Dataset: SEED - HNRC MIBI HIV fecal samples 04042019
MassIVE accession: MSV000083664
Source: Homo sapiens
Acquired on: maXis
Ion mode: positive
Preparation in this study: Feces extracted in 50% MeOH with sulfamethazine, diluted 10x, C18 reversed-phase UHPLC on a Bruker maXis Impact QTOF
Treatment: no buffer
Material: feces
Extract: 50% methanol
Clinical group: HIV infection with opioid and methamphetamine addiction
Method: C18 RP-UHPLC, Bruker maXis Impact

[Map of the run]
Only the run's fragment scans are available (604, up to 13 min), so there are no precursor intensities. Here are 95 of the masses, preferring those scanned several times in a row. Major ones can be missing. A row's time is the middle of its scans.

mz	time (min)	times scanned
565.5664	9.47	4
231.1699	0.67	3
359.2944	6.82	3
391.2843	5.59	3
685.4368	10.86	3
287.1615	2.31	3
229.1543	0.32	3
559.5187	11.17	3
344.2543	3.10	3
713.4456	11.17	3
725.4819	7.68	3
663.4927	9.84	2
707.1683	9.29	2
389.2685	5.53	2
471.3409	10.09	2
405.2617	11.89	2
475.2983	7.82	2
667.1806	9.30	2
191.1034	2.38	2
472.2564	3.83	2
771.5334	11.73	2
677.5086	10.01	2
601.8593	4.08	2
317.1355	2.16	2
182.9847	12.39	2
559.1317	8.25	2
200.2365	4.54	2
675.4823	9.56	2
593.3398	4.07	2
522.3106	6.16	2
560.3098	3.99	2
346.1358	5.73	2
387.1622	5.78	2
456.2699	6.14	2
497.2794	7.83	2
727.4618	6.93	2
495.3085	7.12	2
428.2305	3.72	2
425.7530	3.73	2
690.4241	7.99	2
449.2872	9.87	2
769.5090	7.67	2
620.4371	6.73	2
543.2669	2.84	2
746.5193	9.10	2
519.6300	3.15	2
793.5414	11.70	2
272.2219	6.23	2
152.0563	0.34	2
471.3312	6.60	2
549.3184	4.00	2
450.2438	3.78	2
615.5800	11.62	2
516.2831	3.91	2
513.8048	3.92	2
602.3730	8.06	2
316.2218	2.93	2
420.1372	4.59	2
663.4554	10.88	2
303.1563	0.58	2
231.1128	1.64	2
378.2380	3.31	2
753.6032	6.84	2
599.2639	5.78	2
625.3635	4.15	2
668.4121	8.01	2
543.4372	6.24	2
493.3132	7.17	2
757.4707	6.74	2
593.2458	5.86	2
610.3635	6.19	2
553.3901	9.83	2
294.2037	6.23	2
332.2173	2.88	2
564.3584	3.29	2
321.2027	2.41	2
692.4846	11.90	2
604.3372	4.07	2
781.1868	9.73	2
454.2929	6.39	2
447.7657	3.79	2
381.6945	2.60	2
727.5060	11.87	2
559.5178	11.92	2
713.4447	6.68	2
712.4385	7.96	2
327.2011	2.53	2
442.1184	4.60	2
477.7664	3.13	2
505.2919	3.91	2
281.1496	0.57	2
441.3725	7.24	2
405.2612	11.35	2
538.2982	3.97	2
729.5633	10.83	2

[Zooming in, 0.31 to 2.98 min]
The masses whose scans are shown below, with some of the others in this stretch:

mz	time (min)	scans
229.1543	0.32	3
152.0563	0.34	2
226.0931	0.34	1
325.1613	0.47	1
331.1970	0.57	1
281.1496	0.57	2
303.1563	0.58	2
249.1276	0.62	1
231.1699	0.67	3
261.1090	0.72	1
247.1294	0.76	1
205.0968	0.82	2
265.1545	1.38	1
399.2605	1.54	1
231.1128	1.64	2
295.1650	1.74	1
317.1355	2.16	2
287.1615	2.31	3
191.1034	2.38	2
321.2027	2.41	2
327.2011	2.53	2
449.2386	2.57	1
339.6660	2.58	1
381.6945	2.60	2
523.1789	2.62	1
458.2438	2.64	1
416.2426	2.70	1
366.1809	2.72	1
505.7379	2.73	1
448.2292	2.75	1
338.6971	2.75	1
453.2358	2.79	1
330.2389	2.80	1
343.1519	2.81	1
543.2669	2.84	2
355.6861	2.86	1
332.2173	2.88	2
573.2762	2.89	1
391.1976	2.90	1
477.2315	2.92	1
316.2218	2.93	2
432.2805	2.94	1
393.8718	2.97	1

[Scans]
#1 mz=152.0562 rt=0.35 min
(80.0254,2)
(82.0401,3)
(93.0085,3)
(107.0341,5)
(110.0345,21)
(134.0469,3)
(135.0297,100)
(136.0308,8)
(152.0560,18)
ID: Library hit: guanine; C5H5N5O; [M+H]+; Nc1nc(=O)c2[nH]cnc2[nH]1. The isomer Isoguanine (Nc1nc(=O)[nH]c2nc[nH]c12) fits about as well.
Peaks: 152.0560: C5H6N5O+ (precursor); 135.0297: C5H3N4O+ (NH3 lost); 110.0345: C4H4N3O+ (CH2N2 lost)

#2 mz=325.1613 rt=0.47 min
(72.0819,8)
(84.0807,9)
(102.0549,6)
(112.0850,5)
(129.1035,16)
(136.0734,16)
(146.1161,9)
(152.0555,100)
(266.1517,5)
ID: Likely Valacyclovir, CC(C)C(N)C(=O)OCCOCn1cnc2c(O)nc(N)nc21 (C13H20N6O4, [M+H]+). Estimated probability 0.80.
Peaks: 152.0555: C5H6N5O+; 102.0549: C4H8NO2+; 84.0807: C5H10N+
Chance of each structure for C13H20N6O4 [M+H]+: Valacyclovir, CC(C)C(N)C(=O)OCCOCn1cnc2c(O)nc(N)nc21, p=80%; CCCC(N)C(=O)OCCOCn1cnc2c(=O)[nH]c(N)nc21, p=9%; not listed, p=11%

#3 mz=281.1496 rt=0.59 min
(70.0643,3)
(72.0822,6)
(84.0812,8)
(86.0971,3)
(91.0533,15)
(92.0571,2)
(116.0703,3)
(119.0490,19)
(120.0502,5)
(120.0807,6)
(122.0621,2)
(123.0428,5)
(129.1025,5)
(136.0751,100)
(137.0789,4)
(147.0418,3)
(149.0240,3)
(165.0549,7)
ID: [M+H]+ of C14H20N2O4. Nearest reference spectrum Tyrosyl-Valine, CC(C)C(NC(=O)C(N)Cc1ccc(O)cc1)C(=O)O; the fit is partial, so an isomer is as likely.
Peaks: 165.0549: C9H9O3+; 136.0751: C8H10NO+; 119.0490: C8H7O+; 116.0703: C5H10NO2+; 91.0533: C7H7+; 86.0971: C5H12N+; 70.0643: C4H8N+

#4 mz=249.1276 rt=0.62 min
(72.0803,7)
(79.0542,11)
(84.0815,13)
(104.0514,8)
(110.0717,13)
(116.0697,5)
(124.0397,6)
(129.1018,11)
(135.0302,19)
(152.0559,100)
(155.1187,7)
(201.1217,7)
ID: Low-mass fragments fit 129.1018 C6H13N2O+, 116.0697 C5H10NO2+, 79.0542 C6H7+, 72.0803 C4H10N+.

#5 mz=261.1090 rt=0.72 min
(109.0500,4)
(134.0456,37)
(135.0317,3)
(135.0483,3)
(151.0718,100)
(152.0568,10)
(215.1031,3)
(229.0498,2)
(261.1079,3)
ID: C11H13N6O2+; most likely C11H12N6O2 as [M+H]+. No structure assigned. Estimated probability 0.78.
Peaks: 261.1079: C11H13N6O2+ (precursor); 152.0568: C5H6N5O+; 134.0456: C5H4N5+; 109.0500: C4H5N4+
Chance of each structure for C11H12N6O2 [M+H]+: Nc1nc(N)c2ncn(C3C=CC(C(=O)O)C3)c2n1 (in silico), p=19%; not listed, p=81%

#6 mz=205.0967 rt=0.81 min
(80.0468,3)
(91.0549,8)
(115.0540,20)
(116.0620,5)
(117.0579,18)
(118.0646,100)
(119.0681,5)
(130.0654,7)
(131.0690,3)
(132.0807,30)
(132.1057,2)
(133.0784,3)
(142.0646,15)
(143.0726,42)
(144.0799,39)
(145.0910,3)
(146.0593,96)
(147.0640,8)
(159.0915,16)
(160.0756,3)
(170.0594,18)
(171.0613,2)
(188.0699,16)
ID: Tryptophan, C11H12N2O2, [M+H]+, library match (level 2). SMILES NC(Cc1c[nH]c2ccccc12)C(=O)O.
Peaks: 188.0699: C11H10NO2+ (NH3 lost); 170.0594: C11H8NO+ (H2O + NH3 lost); 159.0915: C10H11N2+ tryptophan immonium; 146.0593: C9H8NO+ (C2H5NO lost); 144.0799: C10H10N+ (CH3NO2 lost); 143.0726: C10H9N+•; 142.0646: C10H8N+ (CH5NO2 lost); 132.0807: C9H10N+ (C2H3NO2 lost); 130.0654: C9H8N+ indolylmethyl (quinolinium); 118.0646: C8H8N+ (C3H5NO2 lost); 117.0579: C8H7N+•; 115.0540: C9H7+ (C2H6N2O2 lost); 91.0549: C7H7+

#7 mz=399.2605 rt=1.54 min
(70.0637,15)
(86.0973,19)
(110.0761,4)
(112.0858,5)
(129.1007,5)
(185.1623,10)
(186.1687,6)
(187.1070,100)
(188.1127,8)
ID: C19H35N4O5+; most likely C19H34N4O5 as [M+H]+. No structure assigned. Estimated probability 0.75. Likely class: Polypeptides. This scan alone may not settle the call.
Peaks: 187.1070: C8H15N2O3+; 112.0858: C5H10N3+
Chance of each structure for C19H34N4O5 [M+H]+: CCC(C)C(NC(=O)C(N)C(C)C)C(=O)N1CCCC1C(=O)NC(C)C(=O)O (in silico), p=5%; CC(C)CC(N)C(=O)NC(C(=O)N1CCCC1C(=O)NC(C)C(=O)O)C(C)C (in silico), p=4%; CCC(C)C(N)C(=O)NC(C(=O)N1CCCC1C(=O)NC(C)C(=O)O)C(C)C (in silico), p=3%; not listed, p=88%

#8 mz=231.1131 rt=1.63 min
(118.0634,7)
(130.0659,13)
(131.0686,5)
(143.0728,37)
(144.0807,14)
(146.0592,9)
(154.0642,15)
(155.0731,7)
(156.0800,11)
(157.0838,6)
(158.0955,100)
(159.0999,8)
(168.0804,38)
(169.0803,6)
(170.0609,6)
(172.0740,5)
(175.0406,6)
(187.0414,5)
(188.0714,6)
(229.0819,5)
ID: [M+H]+, C13H14N2O2, CC1NC(C(=O)O)Cc2c1[nH]c1ccccc21, Tetrahydroharman-3-carboxylic acid [level 2].
Peaks: 168.0804: C12H10N+ (CH5NO2 lost); 158.0955: C11H12N+ (C2H3NO2 lost); 156.0800: C11H10N+ (C2H5NO2 lost); 154.0642: C11H8N+ (C2H7NO2 lost); 146.0592: C9H8NO+ (C4H7NO lost); 144.0807: C10H10N+ (C3H5NO2 lost); 143.0728: C10H9N+•

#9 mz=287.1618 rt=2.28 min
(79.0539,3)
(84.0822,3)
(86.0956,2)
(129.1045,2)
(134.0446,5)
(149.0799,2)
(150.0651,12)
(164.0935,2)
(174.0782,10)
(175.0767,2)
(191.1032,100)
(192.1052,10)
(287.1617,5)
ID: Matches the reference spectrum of abacavir. Formula C14H18N6O, ion [M+H]+, structure Nc1nc(NC2CC2)c2ncn(C3C=CC(CO)C3)c2n1.
Peaks: 287.1617: C14H19N6O+ (precursor); 191.1032: C8H11N6+ (C6H8O lost); 174.0782: C10H10N2O+•; 150.0651: C7H8N3O+

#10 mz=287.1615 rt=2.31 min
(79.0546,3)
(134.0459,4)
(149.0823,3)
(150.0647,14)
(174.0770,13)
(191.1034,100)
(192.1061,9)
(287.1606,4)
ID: Neutral formula C14H18N6O ([M+H]+); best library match abacavir, SMILES Nc1nc(NC2CC2)c2ncn(C3C=CC(CO)C3)c2n1.
Peaks: 287.1606: C14H19N6O+ (precursor); 191.1034: C8H11N6+ (C6H8O lost); 174.0770: C8H8N5+; 149.0823: C7H9N4+; 134.0459: C5H4N5+

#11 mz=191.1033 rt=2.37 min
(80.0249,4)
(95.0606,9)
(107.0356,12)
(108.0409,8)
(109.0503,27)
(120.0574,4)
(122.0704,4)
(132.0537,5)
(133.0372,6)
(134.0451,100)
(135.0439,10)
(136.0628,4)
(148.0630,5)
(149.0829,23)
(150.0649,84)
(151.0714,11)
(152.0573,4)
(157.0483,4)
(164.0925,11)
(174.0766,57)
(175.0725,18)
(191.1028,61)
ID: C8H11N6+; most likely C8H10N6 as [M+H]+. No structure assigned. Estimated probability 0.99.
Peaks: 191.1028: C8H11N6+ (precursor); 175.0725: C7H7N6+ (CH4 lost); 174.0766: C8H8N5+ (NH3 lost); 164.0925: C7H10N5+ (HCN lost); 134.0451: C5H4N5+ (C3H7N lost); 122.0704: C6H8N3+ (C2H3N3 lost); 109.0503: C4H5N4+ (C4H6N2 lost); 107.0356: C4H3N4+ (C4H8N2 lost); 95.0606: C5H7N2+ (C3H4N4 lost)
Chance of each structure for C8H10N6 [M+H]+: 6-N-cyclopropyl-7H-purine-2,6-diamine, Nc1nc(NC2CC2)c2[nH]cnc2n1, p=47%; not listed, p=53%

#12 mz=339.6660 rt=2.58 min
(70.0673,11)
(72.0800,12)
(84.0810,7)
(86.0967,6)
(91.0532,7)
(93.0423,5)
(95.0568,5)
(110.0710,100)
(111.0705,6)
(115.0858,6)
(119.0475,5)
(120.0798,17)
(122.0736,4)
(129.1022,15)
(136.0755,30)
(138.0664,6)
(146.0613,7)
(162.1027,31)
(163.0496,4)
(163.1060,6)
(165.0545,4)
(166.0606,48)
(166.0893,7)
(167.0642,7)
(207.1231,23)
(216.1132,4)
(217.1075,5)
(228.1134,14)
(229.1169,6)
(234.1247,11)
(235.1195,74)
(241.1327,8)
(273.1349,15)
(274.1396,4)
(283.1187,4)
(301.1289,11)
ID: Low-mass fragments fit 136.0755 C8H10NO+, 129.1022 C6H13N2O+, 120.0798 C8H10N+, 115.0858 C5H11N2O+, 110.0710 C5H8N3+, 86.0967 C5H12N+, 84.0810 C5H10N+, 72.0800 C4H10N+. Possible markers: 136.0755 (tyrosine immonium), 120.0798 (phenylalanine immonium), 110.0710 (histidine immonium).

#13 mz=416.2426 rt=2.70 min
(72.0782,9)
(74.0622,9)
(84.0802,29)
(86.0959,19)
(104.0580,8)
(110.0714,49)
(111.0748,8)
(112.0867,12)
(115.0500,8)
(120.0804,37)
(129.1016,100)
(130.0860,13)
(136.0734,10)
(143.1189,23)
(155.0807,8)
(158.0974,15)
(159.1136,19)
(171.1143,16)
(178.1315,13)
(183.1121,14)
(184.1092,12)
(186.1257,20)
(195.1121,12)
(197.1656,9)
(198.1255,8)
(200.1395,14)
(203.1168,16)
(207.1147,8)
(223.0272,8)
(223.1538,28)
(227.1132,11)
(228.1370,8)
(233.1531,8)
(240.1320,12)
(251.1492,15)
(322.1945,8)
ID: Low-mass fragments fit 130.0860 C6H12NO2+, 120.0804 C8H10N+, 115.0500 C4H7N2O2+, 112.0867 C5H10N3+, 86.0959 C5H12N+, 84.0802 C5H10N+. Possible markers: 120.0804 (phenylalanine immonium), 86.0959 (leucine or isoleucine immonium), 84.0802 (lysine or pipecolate immonium).

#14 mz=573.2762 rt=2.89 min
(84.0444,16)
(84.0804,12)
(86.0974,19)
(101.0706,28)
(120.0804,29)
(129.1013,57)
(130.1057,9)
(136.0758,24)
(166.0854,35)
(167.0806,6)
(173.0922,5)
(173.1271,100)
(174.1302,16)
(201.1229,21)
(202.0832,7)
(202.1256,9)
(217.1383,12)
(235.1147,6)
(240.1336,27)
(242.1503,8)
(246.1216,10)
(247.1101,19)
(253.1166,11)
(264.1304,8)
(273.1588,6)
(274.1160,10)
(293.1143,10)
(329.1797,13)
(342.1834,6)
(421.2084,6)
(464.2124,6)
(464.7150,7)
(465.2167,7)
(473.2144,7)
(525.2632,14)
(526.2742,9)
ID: Low-mass fragments fit 136.0758 C8H10NO+, 120.0804 C8H10N+, 101.0706 C4H9N2O+, 84.0804 C5H10N+, 84.0444 C4H6NO+. Possible markers: 136.0758 (tyrosine immonium), 120.0804 (phenylalanine immonium), 84.0444 (glutamate or glutamine fragment).

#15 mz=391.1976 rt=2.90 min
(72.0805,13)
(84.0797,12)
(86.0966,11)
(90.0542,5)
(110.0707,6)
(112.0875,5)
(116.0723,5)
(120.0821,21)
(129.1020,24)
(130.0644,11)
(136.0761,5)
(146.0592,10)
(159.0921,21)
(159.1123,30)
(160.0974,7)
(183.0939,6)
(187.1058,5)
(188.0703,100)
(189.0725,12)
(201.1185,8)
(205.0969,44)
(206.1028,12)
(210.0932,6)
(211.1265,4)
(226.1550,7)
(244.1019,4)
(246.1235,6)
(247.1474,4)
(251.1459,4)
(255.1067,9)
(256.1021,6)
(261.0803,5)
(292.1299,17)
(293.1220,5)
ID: C19H27N4O5+; most likely C19H26N4O5 as [M+H]+. No structure assigned. Estimated probability 0.93.
Peaks: 246.1235: C13H16N3O2+; 226.1550: C11H20N3O2+; 205.0969: C11H13N2O2+; 188.0703: C11H10NO2+; 159.1123: C7H15N2O2+; 159.0921: C10H11N2+; 146.0592: C9H8NO+; 136.0761: C8H10NO+; 130.0644: C9H8N+; 129.1020: C6H13N2O+; 110.0707: C5H8N3+; 90.0542: C3H8NO2+; 86.0966: C5H12N+; 84.0797: C5H10N+; 72.0805: C4H10N+
Chance of each structure for C19H26N4O5 [M+H]+: CC(C)C(N)C(=O)NC(CO)C(=O)NC(Cc1c[nH]c2ccccc12)C(=O)O, p=21%; CC(C)C(NC(=O)C(N)CO)C(=O)NC(Cc1c[nH]c2ccccc12)C(=O)O, p=3%; not listed, p=76%

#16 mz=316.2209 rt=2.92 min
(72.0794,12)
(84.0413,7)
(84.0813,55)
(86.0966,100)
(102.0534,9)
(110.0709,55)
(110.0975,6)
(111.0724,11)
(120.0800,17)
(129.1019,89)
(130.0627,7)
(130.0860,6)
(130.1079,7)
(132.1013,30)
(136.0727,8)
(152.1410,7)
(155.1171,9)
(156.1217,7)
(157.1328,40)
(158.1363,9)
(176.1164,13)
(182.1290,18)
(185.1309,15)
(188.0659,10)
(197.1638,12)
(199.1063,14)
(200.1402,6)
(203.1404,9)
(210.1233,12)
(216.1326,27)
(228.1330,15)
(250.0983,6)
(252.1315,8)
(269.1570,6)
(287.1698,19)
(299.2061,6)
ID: Low-mass fragments fit 132.1013 C6H14NO2+, 130.0860 C6H12NO2+, 129.1019 C6H13N2O+, 110.0709 C5H8N3+, 86.0966 C5H12N+. Possible markers: 110.0709 (histidine immonium), 86.0966 (leucine or isoleucine immonium).

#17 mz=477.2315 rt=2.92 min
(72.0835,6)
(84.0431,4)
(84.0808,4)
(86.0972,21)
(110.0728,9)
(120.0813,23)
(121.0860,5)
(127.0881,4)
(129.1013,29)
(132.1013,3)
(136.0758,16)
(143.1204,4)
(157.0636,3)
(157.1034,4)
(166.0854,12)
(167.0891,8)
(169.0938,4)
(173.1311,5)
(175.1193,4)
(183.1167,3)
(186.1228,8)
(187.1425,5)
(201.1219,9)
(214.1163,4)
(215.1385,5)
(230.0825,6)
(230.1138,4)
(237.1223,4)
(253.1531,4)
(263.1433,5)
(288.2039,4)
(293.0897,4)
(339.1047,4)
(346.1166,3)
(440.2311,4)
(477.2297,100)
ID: Low-mass fragments fit 136.0758 C8H10NO+, 132.1013 C6H14NO2+, 84.0808 C5H10N+. Possible markers: 136.0758 (tyrosine immonium).

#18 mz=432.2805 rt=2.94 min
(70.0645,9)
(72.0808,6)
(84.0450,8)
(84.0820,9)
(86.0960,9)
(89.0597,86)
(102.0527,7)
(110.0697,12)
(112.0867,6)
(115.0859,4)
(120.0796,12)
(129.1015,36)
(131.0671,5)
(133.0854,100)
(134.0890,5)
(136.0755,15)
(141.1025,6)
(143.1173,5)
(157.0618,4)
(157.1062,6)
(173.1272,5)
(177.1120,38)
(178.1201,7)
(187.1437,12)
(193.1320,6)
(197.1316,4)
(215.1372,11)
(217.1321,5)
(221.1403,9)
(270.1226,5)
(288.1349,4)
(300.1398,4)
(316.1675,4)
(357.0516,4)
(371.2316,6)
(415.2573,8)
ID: Ion formula probably C18H42NO10+. This scan alone may not settle the call. Estimated probability 0.78.
Peaks: 197.1316: C15H17+; 177.1120: C8H17O4+; 136.0755: C8H10NO+; 133.0854: C6H13O3+; 120.0796: C8H10N+; 89.0597: C4H9O2+; 86.0960: C5H12N+; 84.0450: C4H6NO+; 72.0808: C4H10N+; 70.0645: C4H8N+

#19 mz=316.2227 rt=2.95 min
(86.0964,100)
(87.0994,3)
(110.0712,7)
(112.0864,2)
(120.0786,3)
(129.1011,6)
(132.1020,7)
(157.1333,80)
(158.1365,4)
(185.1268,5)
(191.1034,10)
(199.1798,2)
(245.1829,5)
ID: C15H30N3O4+; most likely C15H29N3O4 as [M+H]+. No structure assigned. Estimated probability 0.98.
Peaks: 157.1333: C8H17N2O+; 132.1020: C6H14NO2+; 129.1011: C6H13N2O+; 110.0712: C5H8N3+; 86.0964: C5H12N+
Chance of each structure for C15H29N3O4 [M+H]+: Ala-Ile-Ile, CCC(C)C(NC(=O)C(NC(=O)C(C)N)C(C)CC)C(=O)O, p=8%; Ala-Ile-Leu, CCC(C)C(NC(=O)C(C)N)C(=O)NC(CC(C)C)C(=O)O, p=6%; Ala-Leu-Ile, CCC(C)C(NC(=O)C(CC(C)C)NC(=O)C(C)N)C(=O)O, p=5%; Ala-Leu-Leu, CC(C)CC(NC(=O)C(CC(C)C)NC(=O)C(C)N)C(=O)O, p=3%; not listed, p=78%

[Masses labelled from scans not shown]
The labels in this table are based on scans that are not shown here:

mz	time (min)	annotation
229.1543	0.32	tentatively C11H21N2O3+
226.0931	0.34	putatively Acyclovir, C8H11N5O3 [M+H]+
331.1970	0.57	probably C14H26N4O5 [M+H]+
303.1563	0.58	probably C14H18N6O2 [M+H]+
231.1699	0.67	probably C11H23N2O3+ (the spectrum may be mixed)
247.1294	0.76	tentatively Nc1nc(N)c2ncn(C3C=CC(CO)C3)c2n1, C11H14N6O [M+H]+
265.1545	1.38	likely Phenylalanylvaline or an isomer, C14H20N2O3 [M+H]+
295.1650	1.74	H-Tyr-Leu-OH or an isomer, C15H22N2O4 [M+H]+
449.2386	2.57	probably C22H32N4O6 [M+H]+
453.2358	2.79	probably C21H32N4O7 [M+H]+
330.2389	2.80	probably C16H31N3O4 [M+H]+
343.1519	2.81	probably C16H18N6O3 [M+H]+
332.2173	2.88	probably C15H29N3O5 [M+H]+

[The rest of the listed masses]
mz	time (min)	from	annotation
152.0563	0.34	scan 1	putatively guanine or an isomer, C5H5N5O [M+H]+
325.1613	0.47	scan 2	likely Valacyclovir, C13H20N6O4 [M+H]+
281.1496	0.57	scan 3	tentatively Tyrosyl-Valine or an isomer, C14H20N2O4 [M+H]+
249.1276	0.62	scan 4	unlabelled
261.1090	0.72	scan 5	probably C11H12N6O2 [M+H]+
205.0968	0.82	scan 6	putatively Tryptophan, C11H12N2O2 [M+H]+
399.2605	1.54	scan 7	probably C19H34N4O5 [M+H]+
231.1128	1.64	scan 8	putatively Tetrahydroharman-3-carboxylic acid, C13H14N2O2 [M+H]+
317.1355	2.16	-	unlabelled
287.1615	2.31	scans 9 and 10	putatively abacavir, C14H18N6O [M+H]+
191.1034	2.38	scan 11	probably C8H10N6 [M+H]+
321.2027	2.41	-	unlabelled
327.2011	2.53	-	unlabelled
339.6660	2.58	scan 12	unlabelled
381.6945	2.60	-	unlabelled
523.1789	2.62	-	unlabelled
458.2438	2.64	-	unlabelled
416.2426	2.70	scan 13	unlabelled
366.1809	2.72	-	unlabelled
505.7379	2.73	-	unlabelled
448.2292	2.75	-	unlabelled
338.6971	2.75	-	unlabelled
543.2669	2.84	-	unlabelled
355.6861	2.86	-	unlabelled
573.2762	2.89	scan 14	unlabelled
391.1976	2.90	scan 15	probably C19H26N4O5 [M+H]+
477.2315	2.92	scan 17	unlabelled
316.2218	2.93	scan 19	probably C15H29N3O4 [M+H]+
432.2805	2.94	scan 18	tentatively C18H42NO10+
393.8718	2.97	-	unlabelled